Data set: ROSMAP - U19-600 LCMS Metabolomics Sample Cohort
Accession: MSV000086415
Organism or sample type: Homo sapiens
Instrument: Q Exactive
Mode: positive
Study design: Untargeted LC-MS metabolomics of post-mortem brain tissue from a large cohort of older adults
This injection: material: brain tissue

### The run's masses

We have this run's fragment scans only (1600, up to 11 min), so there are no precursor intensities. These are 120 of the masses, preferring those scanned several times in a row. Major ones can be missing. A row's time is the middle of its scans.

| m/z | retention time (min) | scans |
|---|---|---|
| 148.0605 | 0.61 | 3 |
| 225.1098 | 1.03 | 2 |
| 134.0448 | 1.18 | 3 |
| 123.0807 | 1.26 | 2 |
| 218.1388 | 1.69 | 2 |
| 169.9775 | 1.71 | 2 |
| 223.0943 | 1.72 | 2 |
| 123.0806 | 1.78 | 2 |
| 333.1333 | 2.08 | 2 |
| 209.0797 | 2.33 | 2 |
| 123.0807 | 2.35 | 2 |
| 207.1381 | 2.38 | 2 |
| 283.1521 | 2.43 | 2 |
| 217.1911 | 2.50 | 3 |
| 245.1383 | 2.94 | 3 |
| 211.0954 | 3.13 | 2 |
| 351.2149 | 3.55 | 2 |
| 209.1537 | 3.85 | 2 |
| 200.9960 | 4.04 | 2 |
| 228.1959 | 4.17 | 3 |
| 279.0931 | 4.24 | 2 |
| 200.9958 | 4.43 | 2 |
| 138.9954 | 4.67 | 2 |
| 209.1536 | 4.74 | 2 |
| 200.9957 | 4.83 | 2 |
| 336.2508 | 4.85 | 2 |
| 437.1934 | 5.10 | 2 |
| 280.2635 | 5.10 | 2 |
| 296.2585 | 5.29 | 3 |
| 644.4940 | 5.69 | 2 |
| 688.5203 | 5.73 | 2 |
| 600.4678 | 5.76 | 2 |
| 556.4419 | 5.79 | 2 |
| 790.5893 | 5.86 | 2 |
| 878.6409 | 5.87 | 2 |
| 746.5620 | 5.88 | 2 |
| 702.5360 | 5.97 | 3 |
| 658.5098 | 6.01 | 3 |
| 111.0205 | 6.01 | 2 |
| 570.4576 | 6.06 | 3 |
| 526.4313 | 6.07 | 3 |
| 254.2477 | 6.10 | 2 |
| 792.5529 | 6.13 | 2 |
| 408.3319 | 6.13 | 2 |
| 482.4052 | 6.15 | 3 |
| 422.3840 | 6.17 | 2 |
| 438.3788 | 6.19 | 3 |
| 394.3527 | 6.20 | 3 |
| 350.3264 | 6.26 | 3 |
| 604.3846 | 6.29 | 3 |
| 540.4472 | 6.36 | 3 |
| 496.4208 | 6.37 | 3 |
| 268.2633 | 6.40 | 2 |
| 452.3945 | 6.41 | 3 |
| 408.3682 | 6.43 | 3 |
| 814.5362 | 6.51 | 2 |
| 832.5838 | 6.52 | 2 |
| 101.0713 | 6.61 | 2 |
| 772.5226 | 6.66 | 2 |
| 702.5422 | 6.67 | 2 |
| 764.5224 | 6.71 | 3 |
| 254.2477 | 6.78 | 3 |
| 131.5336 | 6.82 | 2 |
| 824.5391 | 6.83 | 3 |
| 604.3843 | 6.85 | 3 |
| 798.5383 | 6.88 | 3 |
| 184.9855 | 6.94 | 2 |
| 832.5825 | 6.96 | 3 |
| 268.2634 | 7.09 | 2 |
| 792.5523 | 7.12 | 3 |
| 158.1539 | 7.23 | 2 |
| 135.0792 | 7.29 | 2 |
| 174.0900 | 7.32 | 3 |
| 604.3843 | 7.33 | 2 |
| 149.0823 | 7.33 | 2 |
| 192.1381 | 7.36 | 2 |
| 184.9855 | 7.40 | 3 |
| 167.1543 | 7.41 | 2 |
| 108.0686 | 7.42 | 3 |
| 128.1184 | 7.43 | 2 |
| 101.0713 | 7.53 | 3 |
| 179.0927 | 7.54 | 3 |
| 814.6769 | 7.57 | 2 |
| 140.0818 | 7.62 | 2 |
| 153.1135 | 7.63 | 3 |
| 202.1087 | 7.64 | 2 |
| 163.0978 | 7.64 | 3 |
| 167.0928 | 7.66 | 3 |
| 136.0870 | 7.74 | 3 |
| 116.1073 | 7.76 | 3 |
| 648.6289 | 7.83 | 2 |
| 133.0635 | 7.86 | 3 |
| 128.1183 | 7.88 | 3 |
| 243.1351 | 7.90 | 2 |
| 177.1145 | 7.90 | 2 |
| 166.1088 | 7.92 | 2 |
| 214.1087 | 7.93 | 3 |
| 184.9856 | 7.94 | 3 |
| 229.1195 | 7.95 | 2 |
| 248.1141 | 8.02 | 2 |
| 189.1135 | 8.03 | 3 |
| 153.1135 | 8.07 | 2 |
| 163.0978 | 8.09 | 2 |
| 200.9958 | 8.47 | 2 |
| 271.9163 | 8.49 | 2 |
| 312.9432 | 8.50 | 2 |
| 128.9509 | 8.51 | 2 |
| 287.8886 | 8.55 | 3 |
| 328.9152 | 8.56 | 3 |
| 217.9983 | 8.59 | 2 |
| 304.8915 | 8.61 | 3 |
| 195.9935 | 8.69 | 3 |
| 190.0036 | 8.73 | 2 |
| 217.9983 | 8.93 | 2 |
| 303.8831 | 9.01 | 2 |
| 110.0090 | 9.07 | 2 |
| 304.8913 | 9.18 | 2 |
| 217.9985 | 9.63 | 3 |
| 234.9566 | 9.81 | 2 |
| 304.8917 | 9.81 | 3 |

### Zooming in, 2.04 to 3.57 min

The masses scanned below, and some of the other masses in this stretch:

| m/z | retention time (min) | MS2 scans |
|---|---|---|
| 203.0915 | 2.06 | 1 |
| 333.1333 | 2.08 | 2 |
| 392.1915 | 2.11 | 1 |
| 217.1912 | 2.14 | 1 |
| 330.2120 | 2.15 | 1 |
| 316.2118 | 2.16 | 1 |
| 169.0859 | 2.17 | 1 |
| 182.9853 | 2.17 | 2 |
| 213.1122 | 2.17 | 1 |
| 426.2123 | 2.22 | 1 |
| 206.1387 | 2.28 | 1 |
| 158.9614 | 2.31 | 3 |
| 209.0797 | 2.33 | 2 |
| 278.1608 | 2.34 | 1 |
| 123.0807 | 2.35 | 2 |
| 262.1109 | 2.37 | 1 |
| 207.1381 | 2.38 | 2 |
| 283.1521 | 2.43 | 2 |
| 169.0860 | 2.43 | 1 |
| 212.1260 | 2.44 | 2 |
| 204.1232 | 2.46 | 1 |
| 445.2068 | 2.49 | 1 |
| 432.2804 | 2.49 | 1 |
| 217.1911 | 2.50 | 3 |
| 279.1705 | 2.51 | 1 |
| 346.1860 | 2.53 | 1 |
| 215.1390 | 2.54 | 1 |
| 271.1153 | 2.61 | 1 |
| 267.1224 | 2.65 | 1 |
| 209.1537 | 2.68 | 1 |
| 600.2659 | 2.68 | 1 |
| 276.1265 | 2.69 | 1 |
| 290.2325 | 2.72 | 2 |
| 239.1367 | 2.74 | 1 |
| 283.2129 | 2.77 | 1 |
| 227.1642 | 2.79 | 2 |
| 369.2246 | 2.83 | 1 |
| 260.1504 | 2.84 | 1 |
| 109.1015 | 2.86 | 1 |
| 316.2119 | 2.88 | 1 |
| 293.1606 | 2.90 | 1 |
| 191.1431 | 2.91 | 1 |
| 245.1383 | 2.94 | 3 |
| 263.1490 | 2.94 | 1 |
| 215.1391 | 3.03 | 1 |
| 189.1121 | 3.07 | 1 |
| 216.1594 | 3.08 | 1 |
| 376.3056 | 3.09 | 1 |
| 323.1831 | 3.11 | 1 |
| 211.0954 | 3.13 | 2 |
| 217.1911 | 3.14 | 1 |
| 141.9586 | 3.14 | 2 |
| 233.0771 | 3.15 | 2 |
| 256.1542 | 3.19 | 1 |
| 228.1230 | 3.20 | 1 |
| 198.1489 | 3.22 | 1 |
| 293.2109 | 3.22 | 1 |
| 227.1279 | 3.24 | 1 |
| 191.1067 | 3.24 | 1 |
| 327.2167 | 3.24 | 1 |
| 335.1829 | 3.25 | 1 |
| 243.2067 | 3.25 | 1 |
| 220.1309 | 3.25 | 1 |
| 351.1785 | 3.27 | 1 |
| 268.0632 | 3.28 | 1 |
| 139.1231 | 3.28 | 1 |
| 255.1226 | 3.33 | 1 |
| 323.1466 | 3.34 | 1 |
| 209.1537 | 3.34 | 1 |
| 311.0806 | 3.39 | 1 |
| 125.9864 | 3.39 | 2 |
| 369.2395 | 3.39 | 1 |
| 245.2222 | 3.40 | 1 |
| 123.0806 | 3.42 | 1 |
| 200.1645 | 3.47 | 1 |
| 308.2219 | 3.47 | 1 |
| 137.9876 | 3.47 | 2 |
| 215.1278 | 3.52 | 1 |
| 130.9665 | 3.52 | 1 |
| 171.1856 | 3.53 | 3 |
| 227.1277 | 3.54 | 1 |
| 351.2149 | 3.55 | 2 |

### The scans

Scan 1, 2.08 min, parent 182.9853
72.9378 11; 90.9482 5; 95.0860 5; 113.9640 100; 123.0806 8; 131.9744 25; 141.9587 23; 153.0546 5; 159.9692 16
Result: Reads as inorganic or metal-containing ion. (p = 0.80)

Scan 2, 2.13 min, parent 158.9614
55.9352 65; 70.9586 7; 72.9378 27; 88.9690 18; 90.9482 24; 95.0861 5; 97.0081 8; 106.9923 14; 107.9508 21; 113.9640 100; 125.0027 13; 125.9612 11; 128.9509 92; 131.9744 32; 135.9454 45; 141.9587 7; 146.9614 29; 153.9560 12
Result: Reads as salt cluster ion. (p = 0.80)

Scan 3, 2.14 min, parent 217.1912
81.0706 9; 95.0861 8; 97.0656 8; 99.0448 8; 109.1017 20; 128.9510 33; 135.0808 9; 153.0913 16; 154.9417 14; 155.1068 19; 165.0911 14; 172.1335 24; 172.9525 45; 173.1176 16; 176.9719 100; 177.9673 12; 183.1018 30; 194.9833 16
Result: Tentative composition C11H25N2O2+. Another ion of the same compound would help confirm this. Much of the strong signal is not assigned to this ion.

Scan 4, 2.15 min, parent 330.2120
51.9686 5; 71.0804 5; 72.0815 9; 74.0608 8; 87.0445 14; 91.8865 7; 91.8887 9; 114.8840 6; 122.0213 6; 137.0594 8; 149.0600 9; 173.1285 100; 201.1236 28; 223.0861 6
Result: Low-mass fragments fit 173.1285 C8H17N2O2+, 87.0445 C4H7O2+. Formula: undetermined. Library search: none.

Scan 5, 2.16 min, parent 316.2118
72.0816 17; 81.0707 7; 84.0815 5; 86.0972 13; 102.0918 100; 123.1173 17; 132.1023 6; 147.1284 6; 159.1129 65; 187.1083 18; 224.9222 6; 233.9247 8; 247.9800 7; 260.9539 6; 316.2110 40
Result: Tentative composition C16H30NO5+. This scan alone may not settle the call. (p = 0.75).
Peak assignments:
m/z 72.0816 C4H10N+
m/z 81.0707 C6H9+
m/z 84.0815 C5H10N+
m/z 86.0972 C5H12N+
m/z 102.0918 C5H12NO+
m/z 123.1173 C9H15+ (loss of C7H15NO5)
m/z 132.1023 C6H14NO2+ (loss of C10H16O3)
m/z 316.2110 C16H30NO5+ (precursor)

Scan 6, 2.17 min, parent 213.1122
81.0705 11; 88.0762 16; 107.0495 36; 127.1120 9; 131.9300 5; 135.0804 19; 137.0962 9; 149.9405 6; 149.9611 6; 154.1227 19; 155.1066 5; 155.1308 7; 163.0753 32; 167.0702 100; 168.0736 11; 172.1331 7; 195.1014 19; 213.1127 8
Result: Tentatively 4-(3-hydroxypropyl)-2,6-dimethoxyphenol, COc1cc(CCCO)cc(OC)c1O (C11H16O4, [M+H]+). (p = 0.63). Class: Phenols.
Peak assignments:
m/z 81.0705 C6H9+ (loss of C5H8O4)
m/z 107.0495 C7H7O+ (loss of C4H10O3)
m/z 127.1120 C8H15O+ (loss of C3H2O3)
m/z 135.0804 C9H11O+ (loss of C2H6O3)
m/z 137.0962 C9H13O+ (loss of C2H4O3)
m/z 155.1066 C9H15O2+ (loss of C2H2O2)
m/z 163.0753 C10H11O2+
m/z 167.0702 C9H11O3+ (loss of C2H6O)
m/z 195.1014 C11H15O3+ (loss of H2O)
m/z 213.1127 C11H17O4+ (precursor)
Possible structures for C11H16O4 [M+H]+ (probability):
4-(3-hydroxypropyl)-2,6-dimethoxyphenol, COc1cc(CCCO)cc(OC)c1O: 63%
other: 37%

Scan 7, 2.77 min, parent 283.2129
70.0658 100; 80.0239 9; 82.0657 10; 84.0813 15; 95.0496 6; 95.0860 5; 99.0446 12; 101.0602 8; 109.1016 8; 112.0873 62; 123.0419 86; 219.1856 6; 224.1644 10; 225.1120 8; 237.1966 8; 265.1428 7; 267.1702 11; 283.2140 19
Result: Low-mass fragments fit 112.0873 C5H10N3+, 84.0813 C5H10N+, 82.0657 C5H8N+, 70.0658 C4H8N+. Formula: undetermined. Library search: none.

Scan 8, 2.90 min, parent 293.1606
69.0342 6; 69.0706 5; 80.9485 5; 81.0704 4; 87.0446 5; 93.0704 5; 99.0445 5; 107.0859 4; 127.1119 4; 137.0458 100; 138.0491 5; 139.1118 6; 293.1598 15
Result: Tentative composition C13H25O7+. This scan alone may not settle the call. (p = 0.53).
Peak assignments:
m/z 69.0342 C4H5O+
m/z 69.0706 C5H9+
m/z 81.0704 C6H9+
m/z 87.0446 C4H7O2+
m/z 93.0704 C7H9+
m/z 99.0445 C5H7O2+ (loss of C8H18O5)
m/z 107.0859 C8H11+
m/z 127.1119 C8H15O+ (loss of C5H10O6)
m/z 137.0458 C4H9O5+ (loss of C9H16O2)
m/z 139.1118 C9H15O+ (loss of C4H10O6)
m/z 293.1598 C13H25O7+ (precursor)

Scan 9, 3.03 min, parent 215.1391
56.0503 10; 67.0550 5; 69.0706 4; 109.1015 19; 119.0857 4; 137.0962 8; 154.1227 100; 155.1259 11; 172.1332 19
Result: Likely Dethiobiotin, CC1NC(=O)NC1CCCCCC(=O)O (C10H18N2O3, [M+H]+). (p = 0.78).
Peak assignments:
m/z 56.0503 C3H6N+ (loss of C7H13NO3)
m/z 67.0550 C5H7+ (loss of C5H12N2O3)
m/z 69.0706 C5H9+ (loss of C5H10N2O3)
m/z 109.1015 C8H13+ (loss of C2H6N2O3)
m/z 119.0857 C9H11+
m/z 137.0962 C9H13O+ (loss of CH6N2O2)
m/z 154.1227 C9H16NO+ (loss of CH3NO2)
m/z 172.1332 C9H18NO2+ (loss of HNCO)
Possible structures for C10H18N2O3 [M+H]+ (probability):
Dethiobiotin, CC1NC(=O)NC1CCCCCC(=O)O: 78%
other: 22%

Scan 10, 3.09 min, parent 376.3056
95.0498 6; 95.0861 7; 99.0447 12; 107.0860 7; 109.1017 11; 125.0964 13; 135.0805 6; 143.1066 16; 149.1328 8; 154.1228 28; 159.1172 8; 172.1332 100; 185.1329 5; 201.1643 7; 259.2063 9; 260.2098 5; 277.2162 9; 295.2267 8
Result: Tentative composition C20H42NO5+. This scan alone may not settle the call. (p = 0.81).
Peak assignments:
m/z 95.0498 C6H7O+
m/z 95.0861 C7H11+
m/z 99.0447 C5H7O2+
m/z 107.0860 C8H11+
m/z 109.1017 C8H13+
m/z 125.0964 C8H13O+
m/z 135.0805 C9H11O+
m/z 143.1066 C8H15O2+
m/z 149.1328 C11H17+
m/z 154.1228 C9H16NO+
m/z 159.1172 C12H15+
m/z 172.1332 C9H18NO2+
m/z 185.1329 C14H17+
m/z 201.1643 C15H21+
m/z 259.2063 C18H27O+
m/z 277.2162 C18H29O2+
m/z 295.2267 C18H31O3+
Possible structures for C20H38O5 [M+NH4]+ (probability):
13,14-dihydro Prostaglandin F1-alpha, CCCCCC(O)CCC1C(O)CC(O)C1CCCCCCC(=O)O: 11%
other: 89%

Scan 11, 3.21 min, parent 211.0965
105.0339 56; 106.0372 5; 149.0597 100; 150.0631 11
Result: Likely 2-(2-Hydroxyethoxy)ethyl benzoate, O=C(OCCOCCO)c1ccccc1 (C11H14O4, [M+H]+). (p = 0.76). Class: Benzene and substituted derivatives.
Peak assignments:
m/z 105.0339 C7H5O+ benzoyl
m/z 149.0597 C9H9O2+ (loss of C2H6O2)
Possible structures for C11H14O4 [M+H]+ (probability):
2-(2-Hydroxyethoxy)ethyl benzoate, O=C(OCCOCCO)c1ccccc1: 76%
other: 24%

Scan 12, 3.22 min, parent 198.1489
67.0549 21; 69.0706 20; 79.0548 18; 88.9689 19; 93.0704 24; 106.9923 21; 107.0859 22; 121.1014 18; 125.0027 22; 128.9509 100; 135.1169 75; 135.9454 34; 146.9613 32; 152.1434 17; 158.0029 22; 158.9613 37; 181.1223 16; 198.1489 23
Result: Tentative composition C11H20NO2+.

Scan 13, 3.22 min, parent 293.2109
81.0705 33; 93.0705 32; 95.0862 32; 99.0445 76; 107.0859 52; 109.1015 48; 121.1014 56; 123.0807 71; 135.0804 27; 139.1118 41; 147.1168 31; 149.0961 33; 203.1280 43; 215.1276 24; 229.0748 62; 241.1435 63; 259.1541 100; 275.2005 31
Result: The ion is C18H29O3+. (p = 1.00).
Peak assignments:
m/z 81.0705 C6H9+
m/z 93.0705 C7H9+
m/z 95.0862 C7H11+ (loss of C11H18O3)
m/z 99.0445 C5H7O2+ (loss of C13H22O)
m/z 107.0859 C8H11+ (loss of C10H18O3)
m/z 109.1015 C8H13+ (loss of C10H16O3)
m/z 121.1014 C9H13+ (loss of C9H16O3)
m/z 123.0807 C8H11O+ (loss of C10H18O2)
m/z 135.0804 C9H11O+ (loss of C9H18O2)
m/z 139.1118 C9H15O+ (loss of C9H14O2)
m/z 147.1168 C11H15+ (loss of C7H14O3)
m/z 149.0961 C10H13O+ (loss of C8H16O2)
m/z 275.2005 C18H27O2+ (loss of H2O)

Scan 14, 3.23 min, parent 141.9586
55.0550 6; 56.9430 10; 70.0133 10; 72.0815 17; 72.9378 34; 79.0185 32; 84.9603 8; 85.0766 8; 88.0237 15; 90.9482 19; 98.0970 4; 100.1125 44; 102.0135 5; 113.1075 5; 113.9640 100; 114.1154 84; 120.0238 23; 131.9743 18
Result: Reads as iron adduct ion (FeC3H4NO2+). This scan alone may not settle the call. (p = 0.95)

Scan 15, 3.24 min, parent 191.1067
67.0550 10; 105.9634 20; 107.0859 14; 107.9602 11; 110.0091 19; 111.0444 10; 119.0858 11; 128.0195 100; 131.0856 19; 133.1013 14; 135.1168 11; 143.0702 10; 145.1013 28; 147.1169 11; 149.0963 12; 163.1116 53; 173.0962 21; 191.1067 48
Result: The ion is C12H15O2+. (p = 0.91).
Peak assignments:
m/z 67.0550 C5H7+ (loss of C7H8O2)
m/z 107.0859 C8H11+ (loss of C4H4O2)
m/z 111.0444 C6H7O2+ (loss of C6H8)
m/z 119.0858 C9H11+ (loss of C3H4O2)
m/z 131.0856 C10H11+ (loss of C2H4O2)
m/z 133.1013 C10H13+ (loss of C2H2O2)
m/z 135.1168 C10H15+ (loss of C2O2)
m/z 145.1013 C11H13+ (loss of CH2O2)
m/z 147.1169 C11H15+ (loss of CO2)
m/z 149.0963 C10H13O+ (loss of C2H2O)
m/z 163.1116 C11H15O+ (loss of CO)
m/z 173.0962 C12H13O+ (loss of H2O)
m/z 191.1067 C12H15O2+ (precursor)

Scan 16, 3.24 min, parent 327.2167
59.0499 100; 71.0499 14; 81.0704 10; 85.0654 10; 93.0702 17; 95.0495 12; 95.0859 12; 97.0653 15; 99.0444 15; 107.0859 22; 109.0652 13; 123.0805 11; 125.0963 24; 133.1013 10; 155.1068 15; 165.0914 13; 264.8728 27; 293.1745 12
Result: Likely formula C18H30O5 ([M+H]+, ion C18H31O5+). (p = 0.81).
Peak assignments:
m/z 59.0499 C3H7O+
m/z 71.0499 C4H7O+
m/z 81.0704 C6H9+
m/z 85.0654 C5H9O+
m/z 93.0702 C7H9+
m/z 95.0495 C6H7O+
m/z 95.0859 C7H11+
m/z 97.0653 C6H9O+
m/z 99.0444 C5H7O2+
m/z 107.0859 C8H11+
m/z 109.0652 C7H9O+
m/z 123.0805 C8H11O+
m/z 125.0963 C8H13O+
m/z 133.1013 C10H13+ (loss of C8H18O5)
m/z 155.1068 C9H15O2+ (loss of C9H16O3)
m/z 165.0914 C10H13O2+ (loss of C8H18O3)

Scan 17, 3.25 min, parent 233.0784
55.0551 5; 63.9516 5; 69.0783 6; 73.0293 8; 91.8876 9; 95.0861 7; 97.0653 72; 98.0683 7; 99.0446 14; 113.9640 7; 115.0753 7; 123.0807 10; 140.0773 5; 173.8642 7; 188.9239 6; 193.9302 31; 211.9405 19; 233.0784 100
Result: Elutes with scan 11, and the two masses fit one molecule, C11H14O4, as [M+H]+ there and [M+Na]+ here. That would make the ion C11H14NaO4+.
Peak assignments:
m/z 55.0551 C4H7+ (loss of C7H7NaO4)
m/z 73.0293 C3H5O2+ (loss of C8H9NaO2)
m/z 95.0861 C7H11+ (loss of C4H3NaO4)
m/z 97.0653 C6H9O+ (loss of C5H5NaO3)
m/z 99.0446 C5H7O2+ (loss of C6H7NaO2)
m/z 115.0753 C6H11O2+ (loss of C5H3NaO2)
m/z 123.0807 C8H11O+ (loss of C3H3NaO3)
m/z 233.0784 C11H14NaO4+ (precursor)

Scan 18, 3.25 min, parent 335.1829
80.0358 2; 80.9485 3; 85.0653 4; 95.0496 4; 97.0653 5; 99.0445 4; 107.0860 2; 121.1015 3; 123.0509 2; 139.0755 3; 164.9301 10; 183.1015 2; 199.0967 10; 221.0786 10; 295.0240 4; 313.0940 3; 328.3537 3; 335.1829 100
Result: Likely formula C17H28O5 ([M+Na]+, ion C17H28NaO5+). Another ion of the same compound would help confirm this. (p = 0.75).
Peak assignments:
m/z 85.0653 C5H9O+
m/z 95.0496 C6H7O+
m/z 97.0653 C6H9O+
m/z 99.0445 C5H7O2+
m/z 107.0860 C8H11+
m/z 121.1015 C9H13+
m/z 139.0755 C8H11O2+ (loss of C9H17NaO3)
m/z 183.1015 C10H15O3+ (loss of C7H13NaO2)
m/z 199.0967 C10H15O4+ (loss of C7H13NaO)
m/z 221.0786 C10H14NaO4+ (loss of C7H14O)
m/z 335.1829 C17H28NaO5+ (precursor)

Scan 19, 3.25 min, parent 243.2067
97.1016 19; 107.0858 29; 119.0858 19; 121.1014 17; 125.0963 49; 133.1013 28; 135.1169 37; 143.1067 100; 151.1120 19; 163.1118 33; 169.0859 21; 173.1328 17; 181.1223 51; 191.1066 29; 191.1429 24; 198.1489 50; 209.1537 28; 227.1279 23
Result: Tentative composition C13H27N2O2+. The call may need more than this one scan. (p = 0.69).
Peak assignments:
m/z 97.1016 C7H13+ (loss of C6H14N2O2)
m/z 107.0858 C8H11+
m/z 119.0858 C9H11+
m/z 121.1014 C9H13+
m/z 125.0963 C8H13O+ (loss of C5H14N2O)
m/z 133.1013 C10H13+
m/z 135.1169 C10H15+
m/z 143.1067 C8H15O2+ (loss of C5H12N2)
m/z 151.1120 C10H15O+
m/z 198.1489 C11H20NO2+ (loss of C2H7N)
Possible structures for C13H26N2O2 [M+H]+ (probability):
N-[4-(butanoylamino)butyl]-3-methylbutanamide, CCCC(=O)NCCCCNC(=O)CC(C)C: 15%
CCCCC(=O)NCCCCNC(=O)CCC (in silico): 3%
other: 82%

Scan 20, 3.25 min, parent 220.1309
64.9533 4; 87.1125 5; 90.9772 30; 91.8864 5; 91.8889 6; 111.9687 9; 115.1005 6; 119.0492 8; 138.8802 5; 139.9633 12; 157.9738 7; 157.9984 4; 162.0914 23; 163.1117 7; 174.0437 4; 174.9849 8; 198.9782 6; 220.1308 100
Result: Reads as inorganic or metal-containing ion. This scan alone may not settle the call. (p = 0.78)

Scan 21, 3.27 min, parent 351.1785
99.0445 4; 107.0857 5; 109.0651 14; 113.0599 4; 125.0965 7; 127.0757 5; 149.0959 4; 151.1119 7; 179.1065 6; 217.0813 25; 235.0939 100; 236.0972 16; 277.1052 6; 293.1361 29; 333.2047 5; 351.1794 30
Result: Likely formula C17H28O6 ([M+Na]+, ion C17H28NaO6+). (p = 0.85).
Peak assignments:
m/z 99.0445 C5H7O2+
m/z 107.0857 C8H11+
m/z 109.0651 C7H9O+
m/z 113.0599 C6H9O2+
m/z 125.0965 C8H13O+
m/z 127.0757 C7H11O2+
m/z 149.0959 C10H13O+
m/z 151.1119 C10H15O+
m/z 179.1065 C11H15O2+ (loss of C6H13NaO4)
m/z 235.0939 C11H16NaO4+ (loss of C6H12O2)
m/z 277.1052 C13H18NaO5+ (loss of C4H10O)
m/z 293.1361 C14H22NaO5+ (loss of C3H6O)
m/z 351.1794 C17H28NaO6+ (precursor)

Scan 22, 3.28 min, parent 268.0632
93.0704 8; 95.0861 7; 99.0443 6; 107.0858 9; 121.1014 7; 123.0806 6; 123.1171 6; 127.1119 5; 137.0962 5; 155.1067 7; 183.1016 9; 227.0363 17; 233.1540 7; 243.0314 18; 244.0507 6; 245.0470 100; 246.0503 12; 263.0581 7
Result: Low-mass fragments fit 137.0962 C9H13O+, 123.0806 C8H11O+, 121.1014 C9H13+, 107.0858 C8H11+, 99.0443 C5H7O2+, 95.0861 C7H11+, 93.0704 C7H9+. Formula: undetermined. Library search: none.

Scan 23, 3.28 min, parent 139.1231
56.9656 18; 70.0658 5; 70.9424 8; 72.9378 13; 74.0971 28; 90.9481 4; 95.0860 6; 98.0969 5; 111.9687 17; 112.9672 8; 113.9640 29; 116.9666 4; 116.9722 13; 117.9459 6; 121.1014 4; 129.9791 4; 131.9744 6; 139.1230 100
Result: Tentative composition C8H15N2+. The call may need more than this one scan.

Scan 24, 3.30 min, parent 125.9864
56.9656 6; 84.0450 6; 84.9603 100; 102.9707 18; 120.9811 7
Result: Reads as calcium adduct ion (CaC3H4NO2+). (p = 0.65)

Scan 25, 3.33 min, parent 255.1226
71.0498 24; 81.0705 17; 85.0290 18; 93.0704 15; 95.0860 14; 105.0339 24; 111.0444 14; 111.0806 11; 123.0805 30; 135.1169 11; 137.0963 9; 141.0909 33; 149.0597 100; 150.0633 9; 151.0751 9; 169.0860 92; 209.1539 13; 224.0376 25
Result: Likely formula C13H18O5 ([M+H]+, ion C13H19O5+). (p = 0.80).
Peak assignments:
m/z 71.0498 C4H7O+ (loss of C9H12O4)
m/z 81.0705 C6H9+ (loss of C7H10O5)
m/z 85.0290 C4H5O2+ (loss of C9H14O3)
m/z 93.0704 C7H9+ (loss of C6H10O5)
m/z 95.0860 C7H11+ (loss of C6H8O5)
m/z 105.0339 C7H5O+ (loss of C6H14O4)
m/z 111.0444 C6H7O2+ (loss of C7H12O3)
m/z 111.0806 C7H11O+ (loss of C6H8O4)
m/z 123.0805 C8H11O+ (loss of C5H8O4)
m/z 135.1169 C10H15+ (loss of C3H4O5)
m/z 137.0963 C9H13O+ (loss of C4H6O4)
m/z 141.0909 C8H13O2+ (loss of C5H6O3)
m/z 149.0597 C9H9O2+ (loss of C4H10O3)
m/z 151.0751 C9H11O2+ (loss of C4H8O3)
m/z 169.0860 C9H13O3+ (loss of C4H6O2)

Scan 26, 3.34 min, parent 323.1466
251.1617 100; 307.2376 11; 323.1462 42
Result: Tentative composition C15H24NaO6+. This scan alone may not settle the call. (p = 0.73).
Peak assignments:
m/z 251.1617 C13H24NaO3+ (loss of C2O3)
m/z 323.1462 C15H24NaO6+ (precursor)

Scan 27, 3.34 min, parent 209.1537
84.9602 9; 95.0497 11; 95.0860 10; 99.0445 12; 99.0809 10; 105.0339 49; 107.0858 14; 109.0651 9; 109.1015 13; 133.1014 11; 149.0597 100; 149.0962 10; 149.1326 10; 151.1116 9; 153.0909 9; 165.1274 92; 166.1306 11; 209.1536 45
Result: Likely formula C13H20O2 ([M+H]+, ion C13H21O2+). (p = 0.87).
Peak assignments:
m/z 95.0497 C6H7O+ (loss of C7H14O)
m/z 95.0860 C7H11+ (loss of C6H10O2)
m/z 99.0445 C5H7O2+ (loss of C8H14)
m/z 99.0809 C6H11O+ (loss of C7H10O)
m/z 105.0339 C7H5O+
m/z 107.0858 C8H11+ (loss of C5H10O2)
m/z 109.0651 C7H9O+ (loss of C6H12O)
m/z 109.1015 C8H13+ (loss of C5H8O2)
m/z 133.1014 C10H13+ (loss of C3H8O2)
m/z 149.0962 C10H13O+ (loss of C3H8O)
m/z 149.1326 C11H17+ (loss of C2H4O2)
m/z 151.1116 C10H15O+ (loss of C3H6O)
m/z 153.0909 C9H13O2+ (loss of C4H8)
m/z 165.1274 C11H17O+ (loss of C2H4O)
m/z 209.1536 C13H21O2+ (precursor)

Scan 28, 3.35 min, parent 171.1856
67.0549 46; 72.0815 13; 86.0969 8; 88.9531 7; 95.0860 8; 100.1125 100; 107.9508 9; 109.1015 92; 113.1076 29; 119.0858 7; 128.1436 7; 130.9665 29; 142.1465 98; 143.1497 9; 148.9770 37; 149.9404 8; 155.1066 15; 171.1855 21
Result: Likely formula C10H22N2 ([M+H]+, ion C10H23N2+). (p = 0.85).
Peak assignments:
m/z 67.0549 C5H7+
m/z 72.0815 C4H10N+ (loss of C6H13N)
m/z 86.0969 C5H12N+ (loss of C5H11N)
m/z 100.1125 C6H14N+ (loss of C4H9N)
m/z 113.1076 C6H13N2+ (loss of C4H10)
m/z 128.1436 C8H18N+ (loss of C2H5N)
m/z 171.1855 C10H23N2+ (precursor)

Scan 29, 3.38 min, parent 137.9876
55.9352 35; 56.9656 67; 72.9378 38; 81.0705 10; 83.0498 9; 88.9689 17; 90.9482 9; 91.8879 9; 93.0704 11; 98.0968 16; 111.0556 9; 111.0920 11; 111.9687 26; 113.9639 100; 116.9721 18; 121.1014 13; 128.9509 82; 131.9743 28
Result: Reads as inorganic or metal-containing ion. (p = 0.80)

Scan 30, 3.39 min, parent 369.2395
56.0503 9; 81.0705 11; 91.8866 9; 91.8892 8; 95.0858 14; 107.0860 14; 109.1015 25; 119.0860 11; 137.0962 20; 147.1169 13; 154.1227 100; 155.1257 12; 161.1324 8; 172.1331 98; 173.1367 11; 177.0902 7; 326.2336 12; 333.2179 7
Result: Tentative composition C19H33N2O5+. (p = 0.60).
Peak assignments:
m/z 56.0503 C3H6N+
m/z 81.0705 C6H9+
m/z 95.0858 C7H11+
m/z 107.0860 C8H11+
m/z 109.1015 C8H13+
m/z 119.0860 C9H11+
m/z 137.0962 C9H13O+
m/z 147.1169 C11H15+
m/z 154.1227 C9H16NO+
m/z 161.1324 C12H17+
m/z 172.1331 C9H18NO2+ (loss of C10H15NO3)
m/z 326.2336 C18H32NO4+ (loss of HNCO)
m/z 333.2179 C19H29N2O3+ (loss of 2 H2O)
Possible structures for C19H32N2O5 [M+H]+ (probability):
O=C(O)CC1(CNC(=O)NCC2(CC(=O)O)CCCCC2)CCCCC1: 39%
other: 61%

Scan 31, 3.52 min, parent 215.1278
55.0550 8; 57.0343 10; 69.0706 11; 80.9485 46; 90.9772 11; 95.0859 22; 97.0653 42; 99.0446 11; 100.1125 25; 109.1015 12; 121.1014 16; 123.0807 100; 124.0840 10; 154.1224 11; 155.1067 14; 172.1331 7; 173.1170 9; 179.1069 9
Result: Likely formula C11H18O4 ([M+H]+, ion C11H19O4+). (p = 0.79).
Peak assignments:
m/z 55.0550 C4H7+ (loss of C7H12O4)
m/z 57.0343 C3H5O+ (loss of C8H14O3)
m/z 69.0706 C5H9+ (loss of C6H10O4)
m/z 95.0859 C7H11+ (loss of C4H8O4)
m/z 97.0653 C6H9O+ (loss of C5H10O3)
m/z 99.0446 C5H7O2+ (loss of C6H12O2)
m/z 109.1015 C8H13+ (loss of C3H6O4)
m/z 121.1014 C9H13+ (loss of C2H6O4)
m/z 123.0807 C8H11O+ (loss of C3H8O3)
m/z 155.1067 C9H15O2+ (loss of C2H4O2)
m/z 173.1170 C9H17O3+ (loss of C2H2O)
m/z 179.1069 C11H15O2+ (loss of 2 H2O)
Possible structures for C11H18O4 [M+H]+ (probability):
COC1OC2(C)CC3CCCCC31OO2: 13%
other: 87%

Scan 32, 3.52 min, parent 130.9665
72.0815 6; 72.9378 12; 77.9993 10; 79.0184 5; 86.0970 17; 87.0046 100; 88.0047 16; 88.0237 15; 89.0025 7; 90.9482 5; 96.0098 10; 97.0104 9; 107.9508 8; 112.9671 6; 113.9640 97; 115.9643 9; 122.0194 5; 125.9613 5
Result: Reads as iron adduct ion (FeC2H5NO2+). This scan alone may not settle the call. (p = 0.95)

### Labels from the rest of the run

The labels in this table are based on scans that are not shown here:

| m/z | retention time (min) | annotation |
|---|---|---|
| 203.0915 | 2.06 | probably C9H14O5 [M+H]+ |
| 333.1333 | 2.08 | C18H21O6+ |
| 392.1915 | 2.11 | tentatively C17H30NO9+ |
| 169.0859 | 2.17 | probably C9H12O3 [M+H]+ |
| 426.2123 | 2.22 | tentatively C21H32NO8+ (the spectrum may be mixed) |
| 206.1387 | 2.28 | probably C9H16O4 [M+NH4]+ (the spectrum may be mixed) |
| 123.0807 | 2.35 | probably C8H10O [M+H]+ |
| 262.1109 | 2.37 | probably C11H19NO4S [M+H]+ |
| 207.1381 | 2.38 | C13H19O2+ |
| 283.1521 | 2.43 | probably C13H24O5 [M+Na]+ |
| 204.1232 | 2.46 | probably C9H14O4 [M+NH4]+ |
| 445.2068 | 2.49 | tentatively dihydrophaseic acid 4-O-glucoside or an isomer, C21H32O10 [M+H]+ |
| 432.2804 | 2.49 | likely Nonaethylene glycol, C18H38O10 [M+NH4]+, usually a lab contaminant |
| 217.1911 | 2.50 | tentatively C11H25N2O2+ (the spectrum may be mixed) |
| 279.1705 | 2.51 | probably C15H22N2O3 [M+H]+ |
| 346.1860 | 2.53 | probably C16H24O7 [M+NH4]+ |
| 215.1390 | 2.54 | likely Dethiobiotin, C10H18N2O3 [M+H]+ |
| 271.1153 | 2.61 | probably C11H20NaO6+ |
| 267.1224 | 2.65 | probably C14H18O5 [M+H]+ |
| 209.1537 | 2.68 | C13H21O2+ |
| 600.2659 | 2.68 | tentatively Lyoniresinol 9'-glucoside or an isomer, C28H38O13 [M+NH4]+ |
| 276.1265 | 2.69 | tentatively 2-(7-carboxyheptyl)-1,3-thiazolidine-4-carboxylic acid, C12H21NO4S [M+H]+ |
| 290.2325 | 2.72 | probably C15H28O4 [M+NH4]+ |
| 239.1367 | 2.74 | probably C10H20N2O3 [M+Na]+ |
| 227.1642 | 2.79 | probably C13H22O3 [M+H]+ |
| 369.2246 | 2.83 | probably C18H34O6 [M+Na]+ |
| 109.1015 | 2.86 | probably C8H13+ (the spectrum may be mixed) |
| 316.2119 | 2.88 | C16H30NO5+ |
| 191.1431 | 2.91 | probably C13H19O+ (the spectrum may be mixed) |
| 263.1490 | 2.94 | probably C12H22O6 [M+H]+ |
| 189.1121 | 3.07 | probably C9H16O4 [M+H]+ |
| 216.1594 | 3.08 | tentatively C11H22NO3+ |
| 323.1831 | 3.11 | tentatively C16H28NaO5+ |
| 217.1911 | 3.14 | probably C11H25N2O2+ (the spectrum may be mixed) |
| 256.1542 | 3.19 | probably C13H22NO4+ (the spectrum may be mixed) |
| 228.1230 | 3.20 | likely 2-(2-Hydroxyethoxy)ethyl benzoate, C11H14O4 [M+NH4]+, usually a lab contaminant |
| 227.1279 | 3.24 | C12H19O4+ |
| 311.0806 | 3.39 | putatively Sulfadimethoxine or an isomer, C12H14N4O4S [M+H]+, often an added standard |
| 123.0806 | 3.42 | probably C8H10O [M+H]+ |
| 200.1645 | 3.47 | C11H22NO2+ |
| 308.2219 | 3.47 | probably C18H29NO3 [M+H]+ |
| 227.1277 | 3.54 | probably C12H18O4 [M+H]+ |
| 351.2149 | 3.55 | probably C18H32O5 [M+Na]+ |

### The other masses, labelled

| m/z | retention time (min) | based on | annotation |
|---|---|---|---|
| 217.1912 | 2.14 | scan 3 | tentatively C11H25N2O2+ (the spectrum may be mixed) |
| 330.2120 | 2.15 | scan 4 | unknown |
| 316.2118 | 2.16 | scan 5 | tentatively C16H30NO5+ |
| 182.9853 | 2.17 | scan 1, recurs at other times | probably an inorganic or metal-containing ion (perhaps background, or a peak's tail) |
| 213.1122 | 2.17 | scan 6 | tentatively 4-(3-hydroxypropyl)-2,6-dimethoxyphenol, C11H16O4 [M+H]+ |
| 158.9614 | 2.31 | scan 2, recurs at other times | probably a salt cluster ion (perhaps background, or a peak's tail) |
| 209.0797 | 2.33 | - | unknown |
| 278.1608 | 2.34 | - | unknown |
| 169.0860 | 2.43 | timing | probably [M+H-H2O]+ of the molecule that gives 204.1232 (C9H14O4) |
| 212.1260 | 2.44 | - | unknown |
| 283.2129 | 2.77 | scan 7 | unknown |
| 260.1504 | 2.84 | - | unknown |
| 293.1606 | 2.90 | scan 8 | tentatively C13H25O7+ |
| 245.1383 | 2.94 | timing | probably [M+H-H2O]+ of the molecule that gives 263.1490 (C12H22O6) |
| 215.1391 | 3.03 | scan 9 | likely Dethiobiotin, C10H18N2O3 [M+H]+ |
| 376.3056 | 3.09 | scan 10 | tentatively C20H42NO5+ |
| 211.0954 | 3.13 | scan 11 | likely 2-(2-Hydroxyethoxy)ethyl benzoate, C11H14O4 [M+H]+, usually a lab contaminant |
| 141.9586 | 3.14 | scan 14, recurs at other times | probably an iron adduct ion (perhaps background, or a peak's tail) |
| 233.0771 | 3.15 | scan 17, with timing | probably [M+Na]+ of the molecule that gives 211.0954 (likely 2-(2-Hydroxyethoxy)ethyl benzoate), usually a lab contaminant |
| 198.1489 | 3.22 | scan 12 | tentatively C11H20NO2+ |
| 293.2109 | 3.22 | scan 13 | C18H29O3+ |
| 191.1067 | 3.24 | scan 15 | C12H15O2+ |
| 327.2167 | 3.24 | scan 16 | probably C18H30O5 [M+H]+ |
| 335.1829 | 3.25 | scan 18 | probably C17H28O5 [M+Na]+ |
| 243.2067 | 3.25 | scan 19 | tentatively C13H27N2O2+ |
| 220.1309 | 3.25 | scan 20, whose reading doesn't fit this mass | unknown |
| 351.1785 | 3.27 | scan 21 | probably C17H28O6 [M+Na]+ |
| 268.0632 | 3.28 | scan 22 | unknown |
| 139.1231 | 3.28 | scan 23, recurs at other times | tentatively C8H15N2+ (perhaps background, or a peak's tail) |
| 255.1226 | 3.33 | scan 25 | probably C13H18O5 [M+H]+ |
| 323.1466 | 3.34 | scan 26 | tentatively C15H24NaO6+ |
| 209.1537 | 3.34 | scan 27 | probably C13H20O2 [M+H]+ |
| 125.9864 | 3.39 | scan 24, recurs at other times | probably a calcium adduct ion (perhaps background, or a peak's tail) |
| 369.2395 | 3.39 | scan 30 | tentatively C19H33N2O5+ |
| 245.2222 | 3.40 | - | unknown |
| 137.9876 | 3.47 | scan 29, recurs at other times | probably an inorganic or metal-containing ion (perhaps background, or a peak's tail) |
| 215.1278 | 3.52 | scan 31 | probably C11H18O4 [M+H]+ |
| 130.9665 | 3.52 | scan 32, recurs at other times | probably an iron adduct ion (perhaps background, or a peak's tail) |
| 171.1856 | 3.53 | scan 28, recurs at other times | probably C10H22N2 [M+H]+ (perhaps background, or a peak's tail) |

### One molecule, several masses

- At 2.46 min, 2 masses probably come from one molecule, C9H14O4: 204.1232 [M+NH4]+ and 169.0860 [M+H-H2O]+.
- At 2.94 min, 2 masses probably come from one molecule, C12H22O6: 263.1490 [M+H]+ and 245.1383 [M+H-H2O]+.
- At 3.13 min, 2 masses probably come from one molecule, likely 2-(2-Hydroxyethoxy)ethyl benzoate (C11H14O4), usually a lab contaminant: 211.0954 [M+H]+ and 233.0771 [M+Na]+.